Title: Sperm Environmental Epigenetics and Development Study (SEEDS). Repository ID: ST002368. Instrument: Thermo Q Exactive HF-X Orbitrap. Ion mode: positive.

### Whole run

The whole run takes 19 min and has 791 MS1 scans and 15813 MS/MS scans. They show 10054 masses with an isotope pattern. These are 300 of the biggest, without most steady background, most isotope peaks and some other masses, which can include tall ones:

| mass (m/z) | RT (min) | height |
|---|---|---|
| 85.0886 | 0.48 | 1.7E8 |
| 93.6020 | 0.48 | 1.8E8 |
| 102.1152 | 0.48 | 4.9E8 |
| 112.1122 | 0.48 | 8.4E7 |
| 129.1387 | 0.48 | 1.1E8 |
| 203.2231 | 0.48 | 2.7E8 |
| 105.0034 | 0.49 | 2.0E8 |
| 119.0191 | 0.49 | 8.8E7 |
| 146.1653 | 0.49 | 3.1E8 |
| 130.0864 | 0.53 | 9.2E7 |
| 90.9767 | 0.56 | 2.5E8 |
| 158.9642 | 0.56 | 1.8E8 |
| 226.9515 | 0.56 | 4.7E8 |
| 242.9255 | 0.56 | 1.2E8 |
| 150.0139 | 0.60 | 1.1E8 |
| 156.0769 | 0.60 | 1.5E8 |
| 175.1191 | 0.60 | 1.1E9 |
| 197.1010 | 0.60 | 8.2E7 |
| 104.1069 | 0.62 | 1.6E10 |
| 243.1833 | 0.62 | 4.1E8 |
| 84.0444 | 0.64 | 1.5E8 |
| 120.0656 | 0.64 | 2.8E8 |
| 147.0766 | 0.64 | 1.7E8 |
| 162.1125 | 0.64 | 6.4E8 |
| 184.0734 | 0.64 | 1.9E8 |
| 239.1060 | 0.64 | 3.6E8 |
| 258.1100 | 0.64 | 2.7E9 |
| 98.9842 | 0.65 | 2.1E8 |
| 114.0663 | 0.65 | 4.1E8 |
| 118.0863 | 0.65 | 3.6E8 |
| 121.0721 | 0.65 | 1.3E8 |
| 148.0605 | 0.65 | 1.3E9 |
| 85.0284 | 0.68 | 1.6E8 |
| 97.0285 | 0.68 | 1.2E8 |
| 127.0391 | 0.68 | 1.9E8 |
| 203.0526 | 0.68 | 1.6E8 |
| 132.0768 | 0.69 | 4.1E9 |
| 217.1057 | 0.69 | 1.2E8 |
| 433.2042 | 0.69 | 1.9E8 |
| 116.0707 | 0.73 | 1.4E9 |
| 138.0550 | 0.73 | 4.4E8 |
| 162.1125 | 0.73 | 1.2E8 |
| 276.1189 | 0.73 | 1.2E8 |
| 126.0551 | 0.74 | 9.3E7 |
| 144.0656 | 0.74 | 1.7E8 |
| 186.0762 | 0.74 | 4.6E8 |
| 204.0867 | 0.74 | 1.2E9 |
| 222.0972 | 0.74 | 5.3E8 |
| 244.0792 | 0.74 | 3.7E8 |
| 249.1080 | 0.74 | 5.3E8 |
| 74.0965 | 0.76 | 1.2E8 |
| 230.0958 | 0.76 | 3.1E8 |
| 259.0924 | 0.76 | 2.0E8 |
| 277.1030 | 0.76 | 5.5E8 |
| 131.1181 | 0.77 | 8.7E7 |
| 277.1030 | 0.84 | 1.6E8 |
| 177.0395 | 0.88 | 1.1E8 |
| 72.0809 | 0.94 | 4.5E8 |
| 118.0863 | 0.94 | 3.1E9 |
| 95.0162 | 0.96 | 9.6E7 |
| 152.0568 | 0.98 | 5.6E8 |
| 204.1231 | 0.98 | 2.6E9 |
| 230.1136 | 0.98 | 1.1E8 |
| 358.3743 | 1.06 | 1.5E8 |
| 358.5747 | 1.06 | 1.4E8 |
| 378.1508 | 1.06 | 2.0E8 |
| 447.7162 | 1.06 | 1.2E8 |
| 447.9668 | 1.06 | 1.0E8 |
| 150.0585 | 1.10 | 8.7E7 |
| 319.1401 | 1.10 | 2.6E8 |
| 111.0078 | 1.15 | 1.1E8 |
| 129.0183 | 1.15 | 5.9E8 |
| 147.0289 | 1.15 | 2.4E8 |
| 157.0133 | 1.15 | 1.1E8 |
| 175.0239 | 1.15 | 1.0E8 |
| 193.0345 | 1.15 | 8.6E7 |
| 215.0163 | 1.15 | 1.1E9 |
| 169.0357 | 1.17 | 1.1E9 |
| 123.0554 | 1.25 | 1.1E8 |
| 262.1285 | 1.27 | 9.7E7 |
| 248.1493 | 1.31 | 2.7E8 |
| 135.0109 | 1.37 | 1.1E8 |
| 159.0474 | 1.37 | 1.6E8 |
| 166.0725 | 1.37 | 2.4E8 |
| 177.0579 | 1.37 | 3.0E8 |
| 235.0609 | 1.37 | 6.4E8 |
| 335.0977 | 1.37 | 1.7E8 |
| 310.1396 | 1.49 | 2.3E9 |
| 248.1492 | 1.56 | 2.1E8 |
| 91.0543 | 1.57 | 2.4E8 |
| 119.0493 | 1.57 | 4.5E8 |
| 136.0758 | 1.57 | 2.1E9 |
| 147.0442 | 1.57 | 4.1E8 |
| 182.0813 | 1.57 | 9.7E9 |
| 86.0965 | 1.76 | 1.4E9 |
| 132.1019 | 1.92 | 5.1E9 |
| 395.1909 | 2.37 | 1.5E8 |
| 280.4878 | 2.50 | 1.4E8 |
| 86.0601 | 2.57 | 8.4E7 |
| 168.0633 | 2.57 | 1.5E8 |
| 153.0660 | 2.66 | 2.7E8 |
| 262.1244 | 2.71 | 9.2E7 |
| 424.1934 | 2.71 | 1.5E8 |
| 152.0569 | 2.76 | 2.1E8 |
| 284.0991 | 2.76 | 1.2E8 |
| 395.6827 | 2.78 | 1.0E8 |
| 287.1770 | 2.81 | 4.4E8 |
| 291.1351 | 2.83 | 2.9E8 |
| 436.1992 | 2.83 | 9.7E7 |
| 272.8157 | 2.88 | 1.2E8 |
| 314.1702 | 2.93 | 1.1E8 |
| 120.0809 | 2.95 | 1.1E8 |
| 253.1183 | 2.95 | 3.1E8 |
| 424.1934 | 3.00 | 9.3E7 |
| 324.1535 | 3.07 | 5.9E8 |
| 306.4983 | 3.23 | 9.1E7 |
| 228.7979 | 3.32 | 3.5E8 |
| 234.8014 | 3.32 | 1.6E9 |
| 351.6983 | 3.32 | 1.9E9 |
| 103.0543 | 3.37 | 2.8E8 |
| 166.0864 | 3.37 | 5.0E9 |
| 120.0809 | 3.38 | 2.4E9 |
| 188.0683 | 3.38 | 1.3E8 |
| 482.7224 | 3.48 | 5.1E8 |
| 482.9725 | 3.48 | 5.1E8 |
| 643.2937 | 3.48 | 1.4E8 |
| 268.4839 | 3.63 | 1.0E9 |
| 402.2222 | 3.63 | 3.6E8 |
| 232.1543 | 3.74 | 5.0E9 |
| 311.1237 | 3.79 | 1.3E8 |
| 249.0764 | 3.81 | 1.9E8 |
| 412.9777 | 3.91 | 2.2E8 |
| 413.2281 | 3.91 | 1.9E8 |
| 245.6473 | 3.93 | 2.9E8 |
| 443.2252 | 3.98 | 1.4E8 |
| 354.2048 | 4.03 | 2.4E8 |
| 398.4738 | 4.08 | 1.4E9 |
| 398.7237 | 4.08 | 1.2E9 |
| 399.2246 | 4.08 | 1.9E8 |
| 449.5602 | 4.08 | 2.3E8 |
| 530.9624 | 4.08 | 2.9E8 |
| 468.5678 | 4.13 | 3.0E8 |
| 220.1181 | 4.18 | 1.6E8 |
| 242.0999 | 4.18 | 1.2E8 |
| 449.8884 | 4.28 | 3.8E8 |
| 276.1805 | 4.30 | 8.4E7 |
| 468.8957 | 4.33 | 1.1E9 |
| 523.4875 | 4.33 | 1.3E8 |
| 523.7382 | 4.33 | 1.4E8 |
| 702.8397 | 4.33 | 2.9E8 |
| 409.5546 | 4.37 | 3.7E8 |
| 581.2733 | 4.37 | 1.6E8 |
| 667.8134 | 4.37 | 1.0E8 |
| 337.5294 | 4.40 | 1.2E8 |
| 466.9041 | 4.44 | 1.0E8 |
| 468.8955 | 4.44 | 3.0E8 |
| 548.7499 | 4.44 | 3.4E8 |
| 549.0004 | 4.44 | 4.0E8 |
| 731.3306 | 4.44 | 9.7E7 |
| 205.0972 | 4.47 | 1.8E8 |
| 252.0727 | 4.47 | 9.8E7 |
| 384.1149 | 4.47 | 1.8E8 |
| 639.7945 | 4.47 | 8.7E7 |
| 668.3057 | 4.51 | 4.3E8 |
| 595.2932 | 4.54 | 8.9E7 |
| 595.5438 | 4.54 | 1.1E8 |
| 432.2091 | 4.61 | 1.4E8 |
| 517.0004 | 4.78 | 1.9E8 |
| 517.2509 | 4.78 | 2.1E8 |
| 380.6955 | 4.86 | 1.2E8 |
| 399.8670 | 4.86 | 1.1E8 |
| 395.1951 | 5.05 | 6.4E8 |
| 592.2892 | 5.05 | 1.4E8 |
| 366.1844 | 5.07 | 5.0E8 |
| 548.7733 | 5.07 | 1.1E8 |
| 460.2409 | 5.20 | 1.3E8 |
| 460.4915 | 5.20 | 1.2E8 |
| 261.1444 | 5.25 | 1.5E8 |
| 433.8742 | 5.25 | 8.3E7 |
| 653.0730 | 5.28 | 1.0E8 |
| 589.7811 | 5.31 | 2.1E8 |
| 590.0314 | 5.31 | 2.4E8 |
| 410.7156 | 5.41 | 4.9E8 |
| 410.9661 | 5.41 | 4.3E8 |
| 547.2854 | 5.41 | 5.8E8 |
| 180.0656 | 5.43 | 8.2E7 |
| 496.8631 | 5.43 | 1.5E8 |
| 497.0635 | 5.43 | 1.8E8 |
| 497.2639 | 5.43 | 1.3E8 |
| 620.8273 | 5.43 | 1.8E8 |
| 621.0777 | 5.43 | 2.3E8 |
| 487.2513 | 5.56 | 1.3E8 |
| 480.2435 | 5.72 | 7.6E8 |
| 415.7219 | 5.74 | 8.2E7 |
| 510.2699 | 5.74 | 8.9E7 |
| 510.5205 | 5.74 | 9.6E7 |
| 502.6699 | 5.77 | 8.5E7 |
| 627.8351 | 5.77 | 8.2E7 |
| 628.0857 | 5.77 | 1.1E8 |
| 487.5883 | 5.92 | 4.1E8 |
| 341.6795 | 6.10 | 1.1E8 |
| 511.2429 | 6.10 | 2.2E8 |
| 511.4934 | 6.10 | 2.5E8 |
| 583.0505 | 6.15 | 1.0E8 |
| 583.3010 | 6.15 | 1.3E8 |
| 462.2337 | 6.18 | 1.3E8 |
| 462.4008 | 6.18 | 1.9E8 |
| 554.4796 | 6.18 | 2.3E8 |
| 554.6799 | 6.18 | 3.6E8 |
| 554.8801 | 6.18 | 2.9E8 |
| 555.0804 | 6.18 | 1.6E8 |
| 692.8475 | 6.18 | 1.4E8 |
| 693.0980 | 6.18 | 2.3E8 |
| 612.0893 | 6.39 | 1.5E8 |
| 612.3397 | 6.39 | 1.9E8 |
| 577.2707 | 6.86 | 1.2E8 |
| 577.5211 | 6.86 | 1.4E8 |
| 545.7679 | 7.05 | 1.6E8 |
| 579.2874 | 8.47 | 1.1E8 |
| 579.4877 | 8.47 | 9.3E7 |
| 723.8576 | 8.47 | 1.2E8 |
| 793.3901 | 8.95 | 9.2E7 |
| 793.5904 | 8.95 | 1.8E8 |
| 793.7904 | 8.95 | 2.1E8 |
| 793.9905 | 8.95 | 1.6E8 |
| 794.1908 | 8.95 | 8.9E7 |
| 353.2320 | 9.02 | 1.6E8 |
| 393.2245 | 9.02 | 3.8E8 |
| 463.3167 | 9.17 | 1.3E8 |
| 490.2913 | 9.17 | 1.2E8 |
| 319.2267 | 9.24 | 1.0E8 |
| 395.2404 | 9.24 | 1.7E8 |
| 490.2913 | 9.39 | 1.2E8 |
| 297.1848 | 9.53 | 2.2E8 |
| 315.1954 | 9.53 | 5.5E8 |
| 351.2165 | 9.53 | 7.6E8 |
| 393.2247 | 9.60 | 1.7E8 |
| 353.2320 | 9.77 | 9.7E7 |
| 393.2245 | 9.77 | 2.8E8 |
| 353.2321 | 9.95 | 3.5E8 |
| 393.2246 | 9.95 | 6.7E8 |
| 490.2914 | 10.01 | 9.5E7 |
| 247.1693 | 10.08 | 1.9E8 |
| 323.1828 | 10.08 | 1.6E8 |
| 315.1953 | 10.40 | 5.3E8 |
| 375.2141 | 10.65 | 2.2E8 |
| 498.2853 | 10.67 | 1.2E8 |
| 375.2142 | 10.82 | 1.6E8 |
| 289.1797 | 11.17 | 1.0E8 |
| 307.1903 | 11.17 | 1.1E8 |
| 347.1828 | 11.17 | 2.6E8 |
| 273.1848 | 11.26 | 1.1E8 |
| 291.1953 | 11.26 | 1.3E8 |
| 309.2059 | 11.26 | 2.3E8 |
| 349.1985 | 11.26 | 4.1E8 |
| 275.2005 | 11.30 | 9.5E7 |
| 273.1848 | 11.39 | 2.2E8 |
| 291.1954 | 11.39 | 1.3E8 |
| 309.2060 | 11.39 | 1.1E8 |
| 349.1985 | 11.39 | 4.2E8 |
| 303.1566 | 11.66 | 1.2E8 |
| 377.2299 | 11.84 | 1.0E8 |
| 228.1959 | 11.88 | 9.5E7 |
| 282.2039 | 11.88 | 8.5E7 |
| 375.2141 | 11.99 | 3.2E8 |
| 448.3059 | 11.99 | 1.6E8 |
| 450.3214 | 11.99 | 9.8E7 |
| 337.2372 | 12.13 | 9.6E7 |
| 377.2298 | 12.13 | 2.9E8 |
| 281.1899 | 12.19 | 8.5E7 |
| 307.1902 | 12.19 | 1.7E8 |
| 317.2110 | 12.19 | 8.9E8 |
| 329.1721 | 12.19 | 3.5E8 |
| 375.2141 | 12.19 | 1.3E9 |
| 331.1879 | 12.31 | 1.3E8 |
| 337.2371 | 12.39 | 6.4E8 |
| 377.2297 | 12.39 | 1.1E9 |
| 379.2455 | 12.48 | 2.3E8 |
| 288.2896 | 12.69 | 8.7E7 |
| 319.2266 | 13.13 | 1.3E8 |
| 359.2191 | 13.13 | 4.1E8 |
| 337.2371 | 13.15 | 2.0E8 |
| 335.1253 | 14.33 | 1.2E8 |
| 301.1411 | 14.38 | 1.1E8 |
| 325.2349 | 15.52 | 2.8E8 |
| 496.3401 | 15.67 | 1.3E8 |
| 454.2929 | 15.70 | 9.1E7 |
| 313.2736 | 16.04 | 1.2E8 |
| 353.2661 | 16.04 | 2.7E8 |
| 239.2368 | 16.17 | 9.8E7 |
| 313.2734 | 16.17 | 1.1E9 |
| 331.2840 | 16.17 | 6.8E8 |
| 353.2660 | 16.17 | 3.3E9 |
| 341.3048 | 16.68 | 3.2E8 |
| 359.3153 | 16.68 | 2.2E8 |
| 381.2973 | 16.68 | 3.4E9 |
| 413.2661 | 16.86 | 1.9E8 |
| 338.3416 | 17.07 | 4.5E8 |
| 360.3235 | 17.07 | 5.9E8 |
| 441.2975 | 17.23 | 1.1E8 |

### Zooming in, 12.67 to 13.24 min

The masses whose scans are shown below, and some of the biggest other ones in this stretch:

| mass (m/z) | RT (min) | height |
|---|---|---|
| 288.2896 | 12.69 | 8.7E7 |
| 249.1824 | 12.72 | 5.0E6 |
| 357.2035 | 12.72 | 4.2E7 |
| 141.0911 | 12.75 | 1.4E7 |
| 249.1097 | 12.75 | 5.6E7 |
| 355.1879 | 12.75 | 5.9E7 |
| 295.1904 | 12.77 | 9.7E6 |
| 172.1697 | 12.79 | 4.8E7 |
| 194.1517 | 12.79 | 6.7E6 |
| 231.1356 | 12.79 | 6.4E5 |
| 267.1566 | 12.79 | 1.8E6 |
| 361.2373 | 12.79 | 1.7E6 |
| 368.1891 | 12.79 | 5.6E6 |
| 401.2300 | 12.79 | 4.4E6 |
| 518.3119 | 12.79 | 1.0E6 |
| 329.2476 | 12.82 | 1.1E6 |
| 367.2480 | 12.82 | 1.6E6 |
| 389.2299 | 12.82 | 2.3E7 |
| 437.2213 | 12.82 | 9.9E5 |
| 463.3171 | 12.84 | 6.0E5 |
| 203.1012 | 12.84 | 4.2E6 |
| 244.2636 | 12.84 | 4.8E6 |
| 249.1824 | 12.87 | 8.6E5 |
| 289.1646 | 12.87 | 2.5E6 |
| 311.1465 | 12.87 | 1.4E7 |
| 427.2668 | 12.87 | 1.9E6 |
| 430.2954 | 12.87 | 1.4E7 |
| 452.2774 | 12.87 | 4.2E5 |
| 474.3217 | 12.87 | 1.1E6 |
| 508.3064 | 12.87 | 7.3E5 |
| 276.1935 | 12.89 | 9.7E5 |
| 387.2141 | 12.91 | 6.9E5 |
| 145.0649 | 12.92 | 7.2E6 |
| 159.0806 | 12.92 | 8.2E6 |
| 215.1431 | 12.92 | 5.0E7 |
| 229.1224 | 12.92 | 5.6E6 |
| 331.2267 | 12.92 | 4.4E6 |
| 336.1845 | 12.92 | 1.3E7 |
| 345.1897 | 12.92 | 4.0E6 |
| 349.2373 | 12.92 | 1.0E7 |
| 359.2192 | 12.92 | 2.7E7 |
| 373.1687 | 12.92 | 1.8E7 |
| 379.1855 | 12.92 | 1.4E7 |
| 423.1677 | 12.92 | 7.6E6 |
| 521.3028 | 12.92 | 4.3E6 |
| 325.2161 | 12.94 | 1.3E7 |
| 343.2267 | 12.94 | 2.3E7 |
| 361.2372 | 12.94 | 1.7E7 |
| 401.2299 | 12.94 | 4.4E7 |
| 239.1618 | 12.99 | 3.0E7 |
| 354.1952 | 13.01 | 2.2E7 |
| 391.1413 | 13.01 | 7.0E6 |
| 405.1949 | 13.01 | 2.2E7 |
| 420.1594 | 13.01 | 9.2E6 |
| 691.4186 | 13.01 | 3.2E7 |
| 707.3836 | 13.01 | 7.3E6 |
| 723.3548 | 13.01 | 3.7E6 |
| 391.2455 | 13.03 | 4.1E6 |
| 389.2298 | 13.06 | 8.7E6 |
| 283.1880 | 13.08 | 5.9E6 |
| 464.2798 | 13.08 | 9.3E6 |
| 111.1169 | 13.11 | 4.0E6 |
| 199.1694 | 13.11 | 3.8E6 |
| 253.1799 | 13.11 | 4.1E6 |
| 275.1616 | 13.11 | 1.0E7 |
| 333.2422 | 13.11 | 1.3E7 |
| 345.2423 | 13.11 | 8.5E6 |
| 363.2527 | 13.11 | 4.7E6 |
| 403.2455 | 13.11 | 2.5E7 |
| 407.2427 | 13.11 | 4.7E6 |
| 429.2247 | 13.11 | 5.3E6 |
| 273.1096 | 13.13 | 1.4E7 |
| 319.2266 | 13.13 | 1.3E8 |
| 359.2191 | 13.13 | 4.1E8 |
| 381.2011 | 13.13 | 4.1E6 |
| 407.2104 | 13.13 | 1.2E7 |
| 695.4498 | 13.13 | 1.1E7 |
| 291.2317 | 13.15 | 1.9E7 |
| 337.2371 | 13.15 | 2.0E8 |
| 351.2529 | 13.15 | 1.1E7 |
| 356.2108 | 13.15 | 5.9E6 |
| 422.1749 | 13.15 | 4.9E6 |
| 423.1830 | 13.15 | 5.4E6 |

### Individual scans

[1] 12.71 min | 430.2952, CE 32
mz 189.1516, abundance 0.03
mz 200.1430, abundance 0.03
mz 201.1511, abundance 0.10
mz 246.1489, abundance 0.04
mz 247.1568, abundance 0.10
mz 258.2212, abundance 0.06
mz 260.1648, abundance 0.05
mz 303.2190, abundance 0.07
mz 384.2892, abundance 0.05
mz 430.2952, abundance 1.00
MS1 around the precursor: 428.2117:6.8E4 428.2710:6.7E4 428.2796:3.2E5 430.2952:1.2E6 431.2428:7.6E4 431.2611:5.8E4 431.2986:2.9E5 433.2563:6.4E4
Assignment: Composition C26H40NO4+; not identified further.
Assigned peaks: 430.2952: C26H40NO4+ precursor | 384.2892: C25H38NO2+ (loss of CH2O2) | 303.2190: C19H29NO2+• | 260.1648: C16H22NO2+ (loss of C10H18O2) | 258.2212: C18H28N+ (loss of C8H12O4) | 247.1568: C15H21NO2+• | 246.1489: C15H20NO2+ (loss of C11H20O2) | 201.1511: C14H19N+• | 200.1430: C14H18N+ | 189.1516: C13H19N+•

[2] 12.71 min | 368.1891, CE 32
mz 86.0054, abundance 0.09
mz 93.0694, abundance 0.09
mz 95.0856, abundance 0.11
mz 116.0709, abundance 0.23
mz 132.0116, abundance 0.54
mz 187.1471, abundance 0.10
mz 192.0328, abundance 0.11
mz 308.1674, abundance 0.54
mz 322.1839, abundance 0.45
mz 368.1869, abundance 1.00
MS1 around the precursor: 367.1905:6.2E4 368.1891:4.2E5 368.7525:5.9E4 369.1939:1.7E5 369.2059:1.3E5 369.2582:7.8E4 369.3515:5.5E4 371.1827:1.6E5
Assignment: Losses from the precursor: CH2O2 to 322.1839, C2H4O2 to 308.1674. Formula candidates: C19H30NO4S+ 0.76. If right, neutral C19H29NO4S, [M+H]+. Assuming C19H30NO4S+: fragment formulas: 322.1839 C18H28NO2S+, 308.1674 C17H26NO2S+, 192.0328 C6H10NO4S+, 132.0116 C4H6NO2S+, 116.0709 C5H10NO2+, 95.0856 C7H11+, 93.0694 C7H9+, 86.0054 C3H4NS+. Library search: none.

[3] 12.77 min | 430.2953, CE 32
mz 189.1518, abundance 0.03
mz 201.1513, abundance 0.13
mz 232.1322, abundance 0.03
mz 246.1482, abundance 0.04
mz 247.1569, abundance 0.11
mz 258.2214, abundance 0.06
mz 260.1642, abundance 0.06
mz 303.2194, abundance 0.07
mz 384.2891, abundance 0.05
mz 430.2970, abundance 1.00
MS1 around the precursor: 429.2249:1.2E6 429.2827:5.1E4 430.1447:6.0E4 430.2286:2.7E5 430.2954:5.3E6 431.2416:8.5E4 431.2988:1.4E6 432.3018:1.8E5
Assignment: Composition C26H40NO4+; not identified further.
Assigned peaks: 430.2970: C26H40NO4+ precursor | 384.2891: C25H38NO2+ (loss of CH2O2) | 303.2194: C19H29NO2+• | 260.1642: C16H22NO2+ (loss of C10H18O2) | 258.2214: C18H28N+ (loss of C8H12O4) | 247.1569: C15H21NO2+• | 246.1482: C15H20NO2+ (loss of C11H20O2) | 201.1513: C14H19N+• | 189.1518: C13H19N+•

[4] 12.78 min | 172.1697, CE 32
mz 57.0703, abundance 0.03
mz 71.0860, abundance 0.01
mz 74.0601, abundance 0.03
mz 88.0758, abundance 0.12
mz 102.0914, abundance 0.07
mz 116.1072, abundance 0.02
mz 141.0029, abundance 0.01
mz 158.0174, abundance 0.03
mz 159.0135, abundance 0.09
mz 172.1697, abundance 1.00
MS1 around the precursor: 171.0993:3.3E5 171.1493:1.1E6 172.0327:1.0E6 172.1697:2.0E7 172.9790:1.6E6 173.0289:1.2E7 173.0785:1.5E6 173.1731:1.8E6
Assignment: Tentatively Decanamide, CCCCCCCCCC(N)=O (C10H21NO, [M+H]+).
Assigned peaks: 172.1697: C10H22NO+ precursor | 116.1072: C6H14NO+ (loss of C4H8) | 102.0914: C5H12NO+ (loss of C5H10) | 88.0758: C4H10NO+ (loss of C6H12) | 74.0601: C3H8NO+ (loss of C7H14) | 71.0860: C5H11+ (loss of C5H11NO) | 57.0703: C4H9+ (loss of C6H13NO)
Structure candidates for C10H21NO [M+H]+, most likely first: Decanamide, CCCCCCCCCC(N)=O 53% | something else 47%

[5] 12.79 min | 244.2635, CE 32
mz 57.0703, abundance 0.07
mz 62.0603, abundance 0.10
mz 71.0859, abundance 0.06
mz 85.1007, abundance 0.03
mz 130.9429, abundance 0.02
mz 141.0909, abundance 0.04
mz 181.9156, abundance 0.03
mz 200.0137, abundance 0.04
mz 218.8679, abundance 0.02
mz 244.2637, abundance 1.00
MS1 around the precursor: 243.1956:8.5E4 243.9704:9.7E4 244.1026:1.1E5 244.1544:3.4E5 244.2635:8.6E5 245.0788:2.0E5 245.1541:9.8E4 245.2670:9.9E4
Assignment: Ion C15H34NO+, likely [M+H]+ of C15H33NO; structure open.

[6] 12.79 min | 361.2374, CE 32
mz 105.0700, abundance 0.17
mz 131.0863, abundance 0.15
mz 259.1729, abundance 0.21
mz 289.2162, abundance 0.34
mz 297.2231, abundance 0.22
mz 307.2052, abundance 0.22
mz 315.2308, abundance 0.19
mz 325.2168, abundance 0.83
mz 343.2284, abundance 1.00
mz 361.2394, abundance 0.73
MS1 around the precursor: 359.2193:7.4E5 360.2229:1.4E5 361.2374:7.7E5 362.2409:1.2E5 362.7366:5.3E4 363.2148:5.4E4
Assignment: Level 3: related to the [M+H-H2O]+ ion of Prostaglandin E2, CCCCCC(O)C=CC1C(O)CC(=O)C1CC=CCCCC(=O)O, with +C2H2 (+26.0157 Da). Ion formula C22H33O4+. The scaffold is a hypothesis.
Assigned peaks: 361.2394: C22H33O4+ precursor | 343.2284: C22H31O3+ (loss of H2O) | 325.2168: C22H29O2+ (loss of 2 H2O) | 307.2052: C22H27O+ (loss of 3 H2O) | 289.2162: C19H29O2+ (loss of C3H4O2) | 131.0863: C10H11+ | 105.0700: C8H9+

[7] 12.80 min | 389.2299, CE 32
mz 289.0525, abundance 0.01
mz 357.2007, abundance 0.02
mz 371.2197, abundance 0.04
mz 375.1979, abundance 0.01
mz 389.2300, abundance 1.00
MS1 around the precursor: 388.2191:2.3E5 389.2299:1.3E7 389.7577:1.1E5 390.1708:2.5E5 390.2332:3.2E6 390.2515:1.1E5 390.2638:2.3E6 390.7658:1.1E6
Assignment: Composition C21H34NaO5+; not identified further.

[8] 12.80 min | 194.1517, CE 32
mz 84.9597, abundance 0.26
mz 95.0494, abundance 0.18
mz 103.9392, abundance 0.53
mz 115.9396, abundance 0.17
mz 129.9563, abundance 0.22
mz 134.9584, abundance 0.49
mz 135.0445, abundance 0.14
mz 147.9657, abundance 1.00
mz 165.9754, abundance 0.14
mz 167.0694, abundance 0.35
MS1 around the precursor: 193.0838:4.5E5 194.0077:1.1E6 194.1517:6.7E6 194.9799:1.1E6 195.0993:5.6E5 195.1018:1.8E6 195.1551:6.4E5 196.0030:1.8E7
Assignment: Appears at about the same time as scan 4, and together they fit one molecule, C10H21NO, as [M+H]+ there and [M+Na]+ here. So this ion is probably C10H21NNaO+.

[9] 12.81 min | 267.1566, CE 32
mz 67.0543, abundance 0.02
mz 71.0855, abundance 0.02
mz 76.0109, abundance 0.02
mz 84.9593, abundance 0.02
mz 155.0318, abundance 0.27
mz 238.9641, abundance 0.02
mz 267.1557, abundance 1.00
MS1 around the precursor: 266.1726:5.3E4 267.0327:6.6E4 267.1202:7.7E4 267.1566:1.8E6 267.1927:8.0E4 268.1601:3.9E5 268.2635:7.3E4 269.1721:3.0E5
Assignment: Ion formula probably C13H24NaO4+.
Assigned peaks: 267.1557: C13H24NaO4+ precursor | 155.0318: C5H8NaO4+ (loss of C8H16) | 71.0855: C5H11+ (loss of C8H13NaO4) | 67.0543: C5H7+
Structure candidates for C13H24O4 [M+Na]+, most likely first: 1-O-methyl 4-O-octyl butanedioate, CCCCCCCCOC(=O)CCC(=O)OC 20% | octan-2-yl 2-acetyloxypropanoate, CCCCCCC(C)OC(=O)C(C)OC(C)=O 3% | something else 77%

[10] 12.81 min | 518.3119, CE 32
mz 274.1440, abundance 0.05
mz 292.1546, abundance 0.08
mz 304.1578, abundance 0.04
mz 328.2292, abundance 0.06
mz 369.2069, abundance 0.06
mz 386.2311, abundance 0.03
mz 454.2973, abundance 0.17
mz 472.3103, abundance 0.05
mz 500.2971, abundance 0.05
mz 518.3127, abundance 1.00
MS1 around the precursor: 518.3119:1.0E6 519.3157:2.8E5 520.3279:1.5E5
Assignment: Losses from the precursor: CH2O2 + H2O to 454.2973. No confident formula. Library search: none.

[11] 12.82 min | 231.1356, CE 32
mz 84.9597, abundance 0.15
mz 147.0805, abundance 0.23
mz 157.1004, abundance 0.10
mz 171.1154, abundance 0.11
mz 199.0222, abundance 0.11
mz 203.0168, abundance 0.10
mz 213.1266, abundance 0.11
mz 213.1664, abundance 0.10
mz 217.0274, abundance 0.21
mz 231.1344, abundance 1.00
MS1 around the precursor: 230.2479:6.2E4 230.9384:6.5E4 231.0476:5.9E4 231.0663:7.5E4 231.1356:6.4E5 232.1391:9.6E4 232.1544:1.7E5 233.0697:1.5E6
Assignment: Ion formula probably C13H20NaO2+. Another ion of the same compound would help confirm this.

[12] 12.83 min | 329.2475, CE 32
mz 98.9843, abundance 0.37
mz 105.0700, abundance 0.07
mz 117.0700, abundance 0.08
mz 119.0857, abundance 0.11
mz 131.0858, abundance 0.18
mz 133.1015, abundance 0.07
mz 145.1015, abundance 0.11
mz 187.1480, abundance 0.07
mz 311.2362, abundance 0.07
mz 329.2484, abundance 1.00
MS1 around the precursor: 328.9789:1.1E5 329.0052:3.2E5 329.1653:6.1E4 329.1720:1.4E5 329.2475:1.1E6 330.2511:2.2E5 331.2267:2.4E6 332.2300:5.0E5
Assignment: Composition C22H33O2+; not identified further.
Assigned peaks: 329.2484: C22H33O2+ precursor | 311.2362: C22H31O+ (loss of H2O) | 187.1480: C14H19+ (loss of C8H14O2) | 145.1015: C11H13+ (loss of C11H20O2) | 133.1015: C10H13+ (loss of C12H20O2) | 131.0858: C10H11+ (loss of C12H22O2) | 119.0857: C9H11+ | 117.0700: C9H9+ | 105.0700: C8H9+

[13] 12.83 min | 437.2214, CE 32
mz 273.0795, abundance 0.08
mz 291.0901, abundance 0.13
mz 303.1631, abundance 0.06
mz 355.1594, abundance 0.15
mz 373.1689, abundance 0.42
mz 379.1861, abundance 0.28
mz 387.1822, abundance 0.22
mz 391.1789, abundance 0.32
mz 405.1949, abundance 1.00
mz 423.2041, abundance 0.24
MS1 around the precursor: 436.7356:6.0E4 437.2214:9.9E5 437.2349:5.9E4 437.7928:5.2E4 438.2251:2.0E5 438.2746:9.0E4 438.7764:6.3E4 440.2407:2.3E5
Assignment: Losses from the precursor: CH4O to 405.1949, C2H6O to 391.1789. No confident formula. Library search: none.

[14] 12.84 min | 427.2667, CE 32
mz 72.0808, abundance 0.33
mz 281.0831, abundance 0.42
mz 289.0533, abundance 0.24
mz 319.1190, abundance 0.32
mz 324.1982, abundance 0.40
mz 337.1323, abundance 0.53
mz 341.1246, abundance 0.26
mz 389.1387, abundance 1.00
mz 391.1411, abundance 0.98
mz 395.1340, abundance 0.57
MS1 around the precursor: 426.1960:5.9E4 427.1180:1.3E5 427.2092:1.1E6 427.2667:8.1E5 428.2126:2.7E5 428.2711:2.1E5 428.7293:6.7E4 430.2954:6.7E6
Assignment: Low-mass fragments fit 72.0808 C4H10N+. No confident formula. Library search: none. The spectrum may be mixed.

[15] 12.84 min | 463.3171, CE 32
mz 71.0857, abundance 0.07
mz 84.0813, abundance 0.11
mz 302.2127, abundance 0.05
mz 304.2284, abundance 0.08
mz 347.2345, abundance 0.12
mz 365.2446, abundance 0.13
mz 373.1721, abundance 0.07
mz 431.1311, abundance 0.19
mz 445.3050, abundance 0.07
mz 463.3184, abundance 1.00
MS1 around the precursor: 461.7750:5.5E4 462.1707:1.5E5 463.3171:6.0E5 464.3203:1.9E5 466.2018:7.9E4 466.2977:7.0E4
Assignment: Ion formula probably C26H43N2O5+.
Assigned peaks: 463.3184: C26H43N2O5+ precursor | 365.2446: C20H33N2O4+ (loss of C6H10O) | 347.2345: C20H31N2O3+ (loss of C6H12O2) | 304.2284: C19H30NO2+ (loss of C7H13NO3) | 302.2127: C19H28NO2+ (loss of C7H15NO3) | 84.0813: C5H10N+ | 71.0857: C5H11+

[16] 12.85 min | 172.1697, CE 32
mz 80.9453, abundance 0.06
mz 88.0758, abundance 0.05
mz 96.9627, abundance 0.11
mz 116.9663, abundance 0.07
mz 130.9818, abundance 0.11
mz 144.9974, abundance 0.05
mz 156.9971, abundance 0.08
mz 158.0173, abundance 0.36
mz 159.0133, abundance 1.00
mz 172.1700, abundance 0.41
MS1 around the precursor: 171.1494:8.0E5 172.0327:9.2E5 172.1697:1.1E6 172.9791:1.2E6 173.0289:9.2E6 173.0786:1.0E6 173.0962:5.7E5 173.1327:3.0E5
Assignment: Composition C10H22NO+; not identified further. This scan alone may not settle the call. Some main peaks are unassigned, so the spectrum may be mixed. The spectrum may be mixed.

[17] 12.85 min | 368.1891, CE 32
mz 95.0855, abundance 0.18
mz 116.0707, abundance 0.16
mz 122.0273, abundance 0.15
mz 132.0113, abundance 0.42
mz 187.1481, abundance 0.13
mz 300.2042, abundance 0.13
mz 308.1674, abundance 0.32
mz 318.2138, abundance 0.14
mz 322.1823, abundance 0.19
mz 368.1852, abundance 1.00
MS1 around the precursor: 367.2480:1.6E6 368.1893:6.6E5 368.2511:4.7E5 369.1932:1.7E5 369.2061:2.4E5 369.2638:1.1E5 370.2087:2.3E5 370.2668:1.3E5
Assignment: Losses from the precursor: C2H4O2 to 308.1674. Low-mass fragments fit 116.0707 C5H10NO2+, 95.0855 C7H11+. No confident formula. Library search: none.

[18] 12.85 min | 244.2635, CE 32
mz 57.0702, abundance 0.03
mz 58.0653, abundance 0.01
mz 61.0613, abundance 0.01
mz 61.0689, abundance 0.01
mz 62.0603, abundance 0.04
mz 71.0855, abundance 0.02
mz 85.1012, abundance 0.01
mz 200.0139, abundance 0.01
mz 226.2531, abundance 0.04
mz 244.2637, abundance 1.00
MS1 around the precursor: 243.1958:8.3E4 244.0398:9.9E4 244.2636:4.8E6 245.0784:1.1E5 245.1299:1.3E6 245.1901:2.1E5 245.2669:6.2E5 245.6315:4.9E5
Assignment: Ion C15H34NO+, likely [M+H]+ of C15H33NO; structure open.
Assigned peaks: 244.2637: C15H34NO+ precursor | 226.2531: C15H32N+ (loss of H2O) | 85.1012: C6H13+ (loss of C9H21NO) | 71.0855: C5H11+ (loss of C10H23NO) | 62.0603: C2H8NO+ (loss of C13H26) | 58.0653: C3H8N+ (loss of C12H26O) | 57.0702: C4H9+ (loss of C11H25NO)
Structure candidates for C15H33NO [M+H]+, most likely first: 2-(tridecan-2-ylamino)ethanol, CCCCCCCCCCCC(C)NCCO 15% | something else 85%

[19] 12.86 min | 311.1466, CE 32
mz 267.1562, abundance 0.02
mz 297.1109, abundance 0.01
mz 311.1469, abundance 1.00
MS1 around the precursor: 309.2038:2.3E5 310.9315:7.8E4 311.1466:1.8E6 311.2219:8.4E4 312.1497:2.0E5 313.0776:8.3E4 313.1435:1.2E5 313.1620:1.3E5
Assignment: Ion formula probably C14H24NaO6+. This scan alone may not settle the call.
Assigned peaks: 311.1469: C14H24NaO6+ precursor | 267.1562: C13H24NaO4+ (loss of CO2)

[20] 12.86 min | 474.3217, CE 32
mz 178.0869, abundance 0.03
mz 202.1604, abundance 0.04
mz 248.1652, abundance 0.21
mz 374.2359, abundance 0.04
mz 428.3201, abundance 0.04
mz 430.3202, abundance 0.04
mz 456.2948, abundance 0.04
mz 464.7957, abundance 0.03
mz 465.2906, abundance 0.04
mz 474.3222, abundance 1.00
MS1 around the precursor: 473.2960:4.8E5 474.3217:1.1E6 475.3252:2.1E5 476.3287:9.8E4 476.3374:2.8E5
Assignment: Ion formula probably C28H44NO5+. This scan alone may not settle the call.
Assigned peaks: 474.3222: C28H44NO5+ precursor | 248.1652: C15H22NO2+ | 178.0869: C10H12NO2+

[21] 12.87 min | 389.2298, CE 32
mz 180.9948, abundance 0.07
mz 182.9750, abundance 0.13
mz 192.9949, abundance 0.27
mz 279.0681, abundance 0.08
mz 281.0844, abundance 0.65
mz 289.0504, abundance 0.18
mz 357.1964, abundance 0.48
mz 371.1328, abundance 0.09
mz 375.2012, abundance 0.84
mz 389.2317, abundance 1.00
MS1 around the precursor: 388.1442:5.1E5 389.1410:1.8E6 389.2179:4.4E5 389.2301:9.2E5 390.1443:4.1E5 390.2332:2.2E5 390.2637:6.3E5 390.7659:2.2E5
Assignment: Composition C21H34NaO5+; not identified further. This scan alone may not settle the call. Some main peaks are unassigned, so the spectrum may be mixed. The spectrum may be mixed.

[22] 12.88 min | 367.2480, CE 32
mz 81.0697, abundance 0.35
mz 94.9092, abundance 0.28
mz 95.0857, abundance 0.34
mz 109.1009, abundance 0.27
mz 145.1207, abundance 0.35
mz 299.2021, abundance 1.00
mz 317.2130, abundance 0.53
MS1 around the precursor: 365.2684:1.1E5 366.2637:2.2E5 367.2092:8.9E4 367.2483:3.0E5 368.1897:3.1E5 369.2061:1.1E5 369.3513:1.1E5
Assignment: Ion formula probably C21H35O5+.

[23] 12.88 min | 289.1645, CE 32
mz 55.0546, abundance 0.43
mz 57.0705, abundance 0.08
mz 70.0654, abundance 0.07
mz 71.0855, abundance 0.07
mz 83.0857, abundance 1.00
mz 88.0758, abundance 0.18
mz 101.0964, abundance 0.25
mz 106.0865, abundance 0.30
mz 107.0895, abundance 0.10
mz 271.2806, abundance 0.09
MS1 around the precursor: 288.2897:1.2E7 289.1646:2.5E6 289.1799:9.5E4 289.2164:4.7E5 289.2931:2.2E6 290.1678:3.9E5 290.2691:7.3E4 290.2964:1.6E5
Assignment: Ion formula probably C14H25O6+. The spectrum may be mixed.
Assigned peaks: 101.0964: C6H13O+ (loss of C8H12O5) | 83.0857: C6H11+ | 71.0855: C5H11+ | 57.0705: C4H9+ | 55.0546: C4H7+
Structure candidates, most likely first: 1,3,10,12-tetraoxacyclooctadecane-2,11-dione, O=C1OCCCCCCOC(=O)OCCCCCCO1 as [M+H]+ 33% | 4-methyl-4-propan-2-yl-1,3-dioxolan-2-one, CC(C)C1(C)COC(=O)O1 as [2M+H]+ 4% | something else 63%

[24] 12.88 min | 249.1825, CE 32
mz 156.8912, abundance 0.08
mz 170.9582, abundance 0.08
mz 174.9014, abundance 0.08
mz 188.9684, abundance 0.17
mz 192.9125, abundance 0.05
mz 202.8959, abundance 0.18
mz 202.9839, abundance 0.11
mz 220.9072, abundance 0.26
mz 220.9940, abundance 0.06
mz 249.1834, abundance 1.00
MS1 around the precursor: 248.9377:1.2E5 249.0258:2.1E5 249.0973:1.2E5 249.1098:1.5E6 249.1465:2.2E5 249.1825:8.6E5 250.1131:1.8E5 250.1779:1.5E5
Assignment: Likely inorganic or metal-containing ion. The spectrum may be mixed.

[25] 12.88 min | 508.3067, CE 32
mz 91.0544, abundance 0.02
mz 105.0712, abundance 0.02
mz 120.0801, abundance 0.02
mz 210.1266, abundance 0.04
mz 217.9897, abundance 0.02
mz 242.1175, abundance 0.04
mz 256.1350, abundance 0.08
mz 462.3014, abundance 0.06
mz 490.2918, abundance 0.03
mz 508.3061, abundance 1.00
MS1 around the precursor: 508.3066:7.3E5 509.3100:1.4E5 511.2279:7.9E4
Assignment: Losses from the precursor: CH2O2 to 462.3014. Low-mass fragments fit 91.0544 C7H7+. No confident formula. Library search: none.

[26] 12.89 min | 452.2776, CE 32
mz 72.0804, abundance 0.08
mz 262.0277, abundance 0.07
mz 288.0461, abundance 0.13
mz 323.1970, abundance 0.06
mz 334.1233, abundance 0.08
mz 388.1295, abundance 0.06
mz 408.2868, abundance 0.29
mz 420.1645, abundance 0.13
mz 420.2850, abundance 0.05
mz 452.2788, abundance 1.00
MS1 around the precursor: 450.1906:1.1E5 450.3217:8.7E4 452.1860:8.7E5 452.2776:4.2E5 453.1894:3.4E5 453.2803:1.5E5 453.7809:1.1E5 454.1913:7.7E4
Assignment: Composition C26H39NNaO4+; not identified further. Another ion of the same compound would help confirm this. The spectrum may be mixed.

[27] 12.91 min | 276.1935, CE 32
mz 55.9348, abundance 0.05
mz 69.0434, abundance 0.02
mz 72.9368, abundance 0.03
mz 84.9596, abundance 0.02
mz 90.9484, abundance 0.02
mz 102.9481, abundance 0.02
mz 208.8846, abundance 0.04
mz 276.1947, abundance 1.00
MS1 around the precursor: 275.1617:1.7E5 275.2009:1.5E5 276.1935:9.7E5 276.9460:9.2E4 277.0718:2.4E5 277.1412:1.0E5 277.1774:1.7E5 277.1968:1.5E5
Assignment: Ion formula probably C15H27NNaO2+. Another ion of the same compound would help confirm this.

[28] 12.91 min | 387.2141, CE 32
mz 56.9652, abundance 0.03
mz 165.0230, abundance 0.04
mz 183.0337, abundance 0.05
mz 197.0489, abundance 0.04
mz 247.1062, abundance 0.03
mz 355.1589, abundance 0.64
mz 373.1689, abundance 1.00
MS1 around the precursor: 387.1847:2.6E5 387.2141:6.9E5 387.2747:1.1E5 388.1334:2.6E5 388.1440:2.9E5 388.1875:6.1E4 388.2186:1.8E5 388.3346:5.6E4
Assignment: Ion formula probably C21H32NaO5+. This scan alone may not settle the call. Some main peaks are unassigned, so the spectrum may be mixed.

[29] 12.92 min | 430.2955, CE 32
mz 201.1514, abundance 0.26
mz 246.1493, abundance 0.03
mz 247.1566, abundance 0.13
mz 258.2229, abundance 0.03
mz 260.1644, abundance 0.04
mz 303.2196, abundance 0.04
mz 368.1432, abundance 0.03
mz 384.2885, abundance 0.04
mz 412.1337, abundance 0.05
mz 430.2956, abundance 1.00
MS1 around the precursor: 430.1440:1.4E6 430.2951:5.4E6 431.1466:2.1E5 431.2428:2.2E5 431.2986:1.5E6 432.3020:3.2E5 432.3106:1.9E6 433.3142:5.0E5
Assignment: Composition C26H40NO4+; not identified further.
Assigned peaks: 430.2956: C26H40NO4+ precursor | 303.2196: C19H29NO2+• | 260.1644: C16H22NO2+ (loss of C10H18O2) | 258.2229: C18H28N+ (loss of C8H12O4) | 247.1566: C15H21NO2+• | 246.1493: C15H20NO2+ (loss of C11H20O2) | 201.1514: C14H19N+•

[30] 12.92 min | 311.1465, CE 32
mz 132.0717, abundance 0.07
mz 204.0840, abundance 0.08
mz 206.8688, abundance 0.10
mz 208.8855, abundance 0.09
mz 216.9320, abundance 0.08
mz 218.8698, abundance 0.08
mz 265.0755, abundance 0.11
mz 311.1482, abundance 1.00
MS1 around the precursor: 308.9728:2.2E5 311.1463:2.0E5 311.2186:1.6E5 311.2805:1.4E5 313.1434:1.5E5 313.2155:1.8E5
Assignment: Ion formula probably C14H24NaO6+. This scan alone may not settle the call. The spectrum may be mixed.

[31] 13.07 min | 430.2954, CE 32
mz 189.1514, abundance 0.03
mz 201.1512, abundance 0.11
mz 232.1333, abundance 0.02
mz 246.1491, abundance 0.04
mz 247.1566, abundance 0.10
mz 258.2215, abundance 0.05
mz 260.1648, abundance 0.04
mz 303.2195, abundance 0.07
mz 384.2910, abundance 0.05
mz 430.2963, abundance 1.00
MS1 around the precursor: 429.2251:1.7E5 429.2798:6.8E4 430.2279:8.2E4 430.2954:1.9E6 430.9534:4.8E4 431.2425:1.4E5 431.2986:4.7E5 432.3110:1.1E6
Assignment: Composition C26H40NO4+; not identified further.
Assigned peaks: 430.2963: C26H40NO4+ precursor | 384.2910: C25H38NO2+ (loss of CH2O2) | 303.2195: C19H29NO2+• | 260.1648: C16H22NO2+ (loss of C10H18O2) | 258.2215: C18H28N+ (loss of C8H12O4) | 247.1566: C15H21NO2+• | 246.1491: C15H20NO2+ (loss of C11H20O2) | 232.1333: C14H18NO2+ (loss of C12H22O2) | 201.1512: C14H19N+• | 189.1514: C13H19N+•

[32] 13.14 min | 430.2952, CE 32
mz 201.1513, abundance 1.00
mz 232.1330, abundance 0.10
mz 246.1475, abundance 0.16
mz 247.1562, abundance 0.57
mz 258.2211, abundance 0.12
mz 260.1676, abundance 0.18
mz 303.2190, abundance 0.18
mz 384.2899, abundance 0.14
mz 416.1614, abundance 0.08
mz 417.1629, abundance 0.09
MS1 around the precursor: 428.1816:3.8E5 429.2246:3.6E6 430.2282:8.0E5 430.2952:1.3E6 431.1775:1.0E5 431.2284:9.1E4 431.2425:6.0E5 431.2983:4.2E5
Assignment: Composition C26H40NO4+; not identified further.
Assigned peaks: 384.2899: C25H38NO2+ (loss of CH2O2) | 303.2190: C19H29NO2+• | 258.2211: C18H28N+ (loss of C8H12O4) | 247.1562: C15H21NO2+• | 232.1330: C14H18NO2+ (loss of C12H22O2) | 201.1513: C14H19N+•

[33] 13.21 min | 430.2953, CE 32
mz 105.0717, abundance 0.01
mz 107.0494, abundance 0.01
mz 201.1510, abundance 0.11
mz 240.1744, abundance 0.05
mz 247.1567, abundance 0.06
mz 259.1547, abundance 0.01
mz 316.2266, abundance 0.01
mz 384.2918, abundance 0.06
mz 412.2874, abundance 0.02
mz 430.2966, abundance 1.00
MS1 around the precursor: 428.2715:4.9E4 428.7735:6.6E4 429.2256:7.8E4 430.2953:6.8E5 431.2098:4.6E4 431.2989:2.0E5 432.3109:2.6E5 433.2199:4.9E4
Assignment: Composition C26H40NO4+; not identified further.
Assigned peaks: 430.2966: C26H40NO4+ precursor | 316.2266: C20H30NO2+ (loss of C6H10O2) | 247.1567: C15H21NO2+• | 240.1744: C17H22N+ (loss of C9H18O4) | 201.1510: C14H19N+• | 107.0494: C7H7O+

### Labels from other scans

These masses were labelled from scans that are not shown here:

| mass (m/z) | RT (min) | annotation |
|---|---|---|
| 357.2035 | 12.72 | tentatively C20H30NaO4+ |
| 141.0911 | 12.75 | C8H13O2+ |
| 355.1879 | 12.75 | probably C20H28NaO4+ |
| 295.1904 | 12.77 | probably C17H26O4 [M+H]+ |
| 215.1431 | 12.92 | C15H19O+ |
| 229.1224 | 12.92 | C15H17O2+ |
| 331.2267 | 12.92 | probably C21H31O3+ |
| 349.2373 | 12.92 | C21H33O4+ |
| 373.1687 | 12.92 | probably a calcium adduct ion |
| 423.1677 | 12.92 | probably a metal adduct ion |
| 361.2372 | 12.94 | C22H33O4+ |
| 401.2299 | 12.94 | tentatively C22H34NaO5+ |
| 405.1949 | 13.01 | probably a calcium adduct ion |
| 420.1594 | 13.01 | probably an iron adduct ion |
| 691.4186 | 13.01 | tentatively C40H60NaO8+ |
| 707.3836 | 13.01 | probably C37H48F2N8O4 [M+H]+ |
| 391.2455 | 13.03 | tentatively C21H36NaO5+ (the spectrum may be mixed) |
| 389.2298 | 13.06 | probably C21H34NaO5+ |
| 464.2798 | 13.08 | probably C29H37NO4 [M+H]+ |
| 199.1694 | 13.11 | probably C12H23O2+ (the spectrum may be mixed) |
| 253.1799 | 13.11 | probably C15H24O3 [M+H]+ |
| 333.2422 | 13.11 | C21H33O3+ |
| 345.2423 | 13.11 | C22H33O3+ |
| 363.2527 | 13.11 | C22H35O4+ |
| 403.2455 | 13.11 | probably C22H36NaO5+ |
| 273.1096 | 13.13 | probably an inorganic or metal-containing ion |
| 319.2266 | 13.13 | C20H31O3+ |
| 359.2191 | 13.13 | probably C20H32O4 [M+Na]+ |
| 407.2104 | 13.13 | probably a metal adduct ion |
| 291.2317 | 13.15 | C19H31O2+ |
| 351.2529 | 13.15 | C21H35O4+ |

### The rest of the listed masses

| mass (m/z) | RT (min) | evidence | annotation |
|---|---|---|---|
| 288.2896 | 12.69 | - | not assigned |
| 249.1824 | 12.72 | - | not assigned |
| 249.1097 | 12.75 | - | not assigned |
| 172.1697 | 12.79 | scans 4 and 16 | tentatively Decanamide, C10H21NO [M+H]+ |
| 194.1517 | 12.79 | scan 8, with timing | probably [M+Na]+ of the molecule that gives 172.1697 (tentatively Decanamide) |
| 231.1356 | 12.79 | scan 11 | tentatively C13H20NaO2+ |
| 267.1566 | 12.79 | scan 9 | tentatively C13H24NaO4+ |
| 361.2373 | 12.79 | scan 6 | C22H33O4+ |
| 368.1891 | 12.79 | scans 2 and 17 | not assigned |
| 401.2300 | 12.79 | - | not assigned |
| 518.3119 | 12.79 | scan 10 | not assigned |
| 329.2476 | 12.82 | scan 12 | C22H33O2+ |
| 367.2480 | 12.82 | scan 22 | tentatively C21H35O5+ |
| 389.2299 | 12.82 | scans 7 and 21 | probably C21H34NaO5+ |
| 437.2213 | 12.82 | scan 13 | not assigned |
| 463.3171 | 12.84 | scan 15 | tentatively C26H43N2O5+ |
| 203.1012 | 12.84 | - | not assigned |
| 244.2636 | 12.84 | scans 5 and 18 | probably C15H33NO [M+H]+ |
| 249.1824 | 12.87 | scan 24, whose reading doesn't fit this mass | not assigned |
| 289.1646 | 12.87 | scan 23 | tentatively C14H25O6+ (the spectrum may be mixed) |
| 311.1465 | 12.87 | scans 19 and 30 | tentatively C14H24NaO6+ |
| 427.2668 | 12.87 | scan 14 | not assigned |
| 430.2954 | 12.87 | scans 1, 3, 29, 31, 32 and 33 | C26H40NO4+ |
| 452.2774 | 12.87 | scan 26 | probably C26H39NNaO4+ (the spectrum may be mixed) |
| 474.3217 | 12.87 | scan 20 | tentatively C28H44NO5+ |
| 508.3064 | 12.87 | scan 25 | not assigned |
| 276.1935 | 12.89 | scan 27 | tentatively C15H27NNaO2+ |
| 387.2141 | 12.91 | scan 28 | tentatively C21H32NaO5+ (the spectrum may be mixed) |
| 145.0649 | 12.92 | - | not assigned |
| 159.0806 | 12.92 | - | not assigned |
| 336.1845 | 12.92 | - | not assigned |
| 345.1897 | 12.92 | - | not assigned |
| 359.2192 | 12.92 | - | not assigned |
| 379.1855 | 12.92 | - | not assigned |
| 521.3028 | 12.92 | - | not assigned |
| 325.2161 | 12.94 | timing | probably [M+H-2H2O]+ of the molecule that gives 361.2372 (C22H32O4) |
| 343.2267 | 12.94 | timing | probably [M+H-H2O]+ of the molecule that gives 361.2372 (C22H32O4) |
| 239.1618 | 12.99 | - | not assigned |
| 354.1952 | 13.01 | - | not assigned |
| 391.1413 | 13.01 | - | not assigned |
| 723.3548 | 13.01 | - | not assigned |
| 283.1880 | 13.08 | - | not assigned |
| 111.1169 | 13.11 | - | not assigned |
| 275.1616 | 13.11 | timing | probably [M+Na]+ of the molecule that gives 253.1799 (C15H24O3) |
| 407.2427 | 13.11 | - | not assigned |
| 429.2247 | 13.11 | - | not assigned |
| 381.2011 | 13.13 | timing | probably [M+2Na-H]+ of the molecule that gives 359.2191 (C20H32O4) |
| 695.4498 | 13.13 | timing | probably [2M+Na]+ of the molecule that gives 359.2191 (C20H32O4) |
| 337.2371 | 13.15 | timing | probably [M+H]+ of the molecule that gives 359.2191 (C20H32O4) |
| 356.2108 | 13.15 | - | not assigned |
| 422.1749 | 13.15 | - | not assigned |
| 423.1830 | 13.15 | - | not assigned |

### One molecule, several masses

- At 12.79 min, 2 masses probably come from one molecule, tentatively Decanamide (C10H21NO): 172.1697 [M+H]+ and 194.1517 [M+Na]+.
- At 12.94 min, 3 masses probably come from one molecule, C22H32O4: 361.2372 [M+H]+, 343.2267 [M+H-H2O]+ and 325.2161 [M+H-2H2O]+.
- At 13.11 min, 2 masses probably come from one molecule, C15H24O3: 253.1799 [M+H]+ and 275.1616 [M+Na]+.
- At 13.13 min, 4 masses probably come from one molecule, C20H32O4: 359.2191 [M+Na]+, 337.2371 [M+H]+, 381.2011 [M+2Na-H]+ and 695.4498 [2M+Na]+.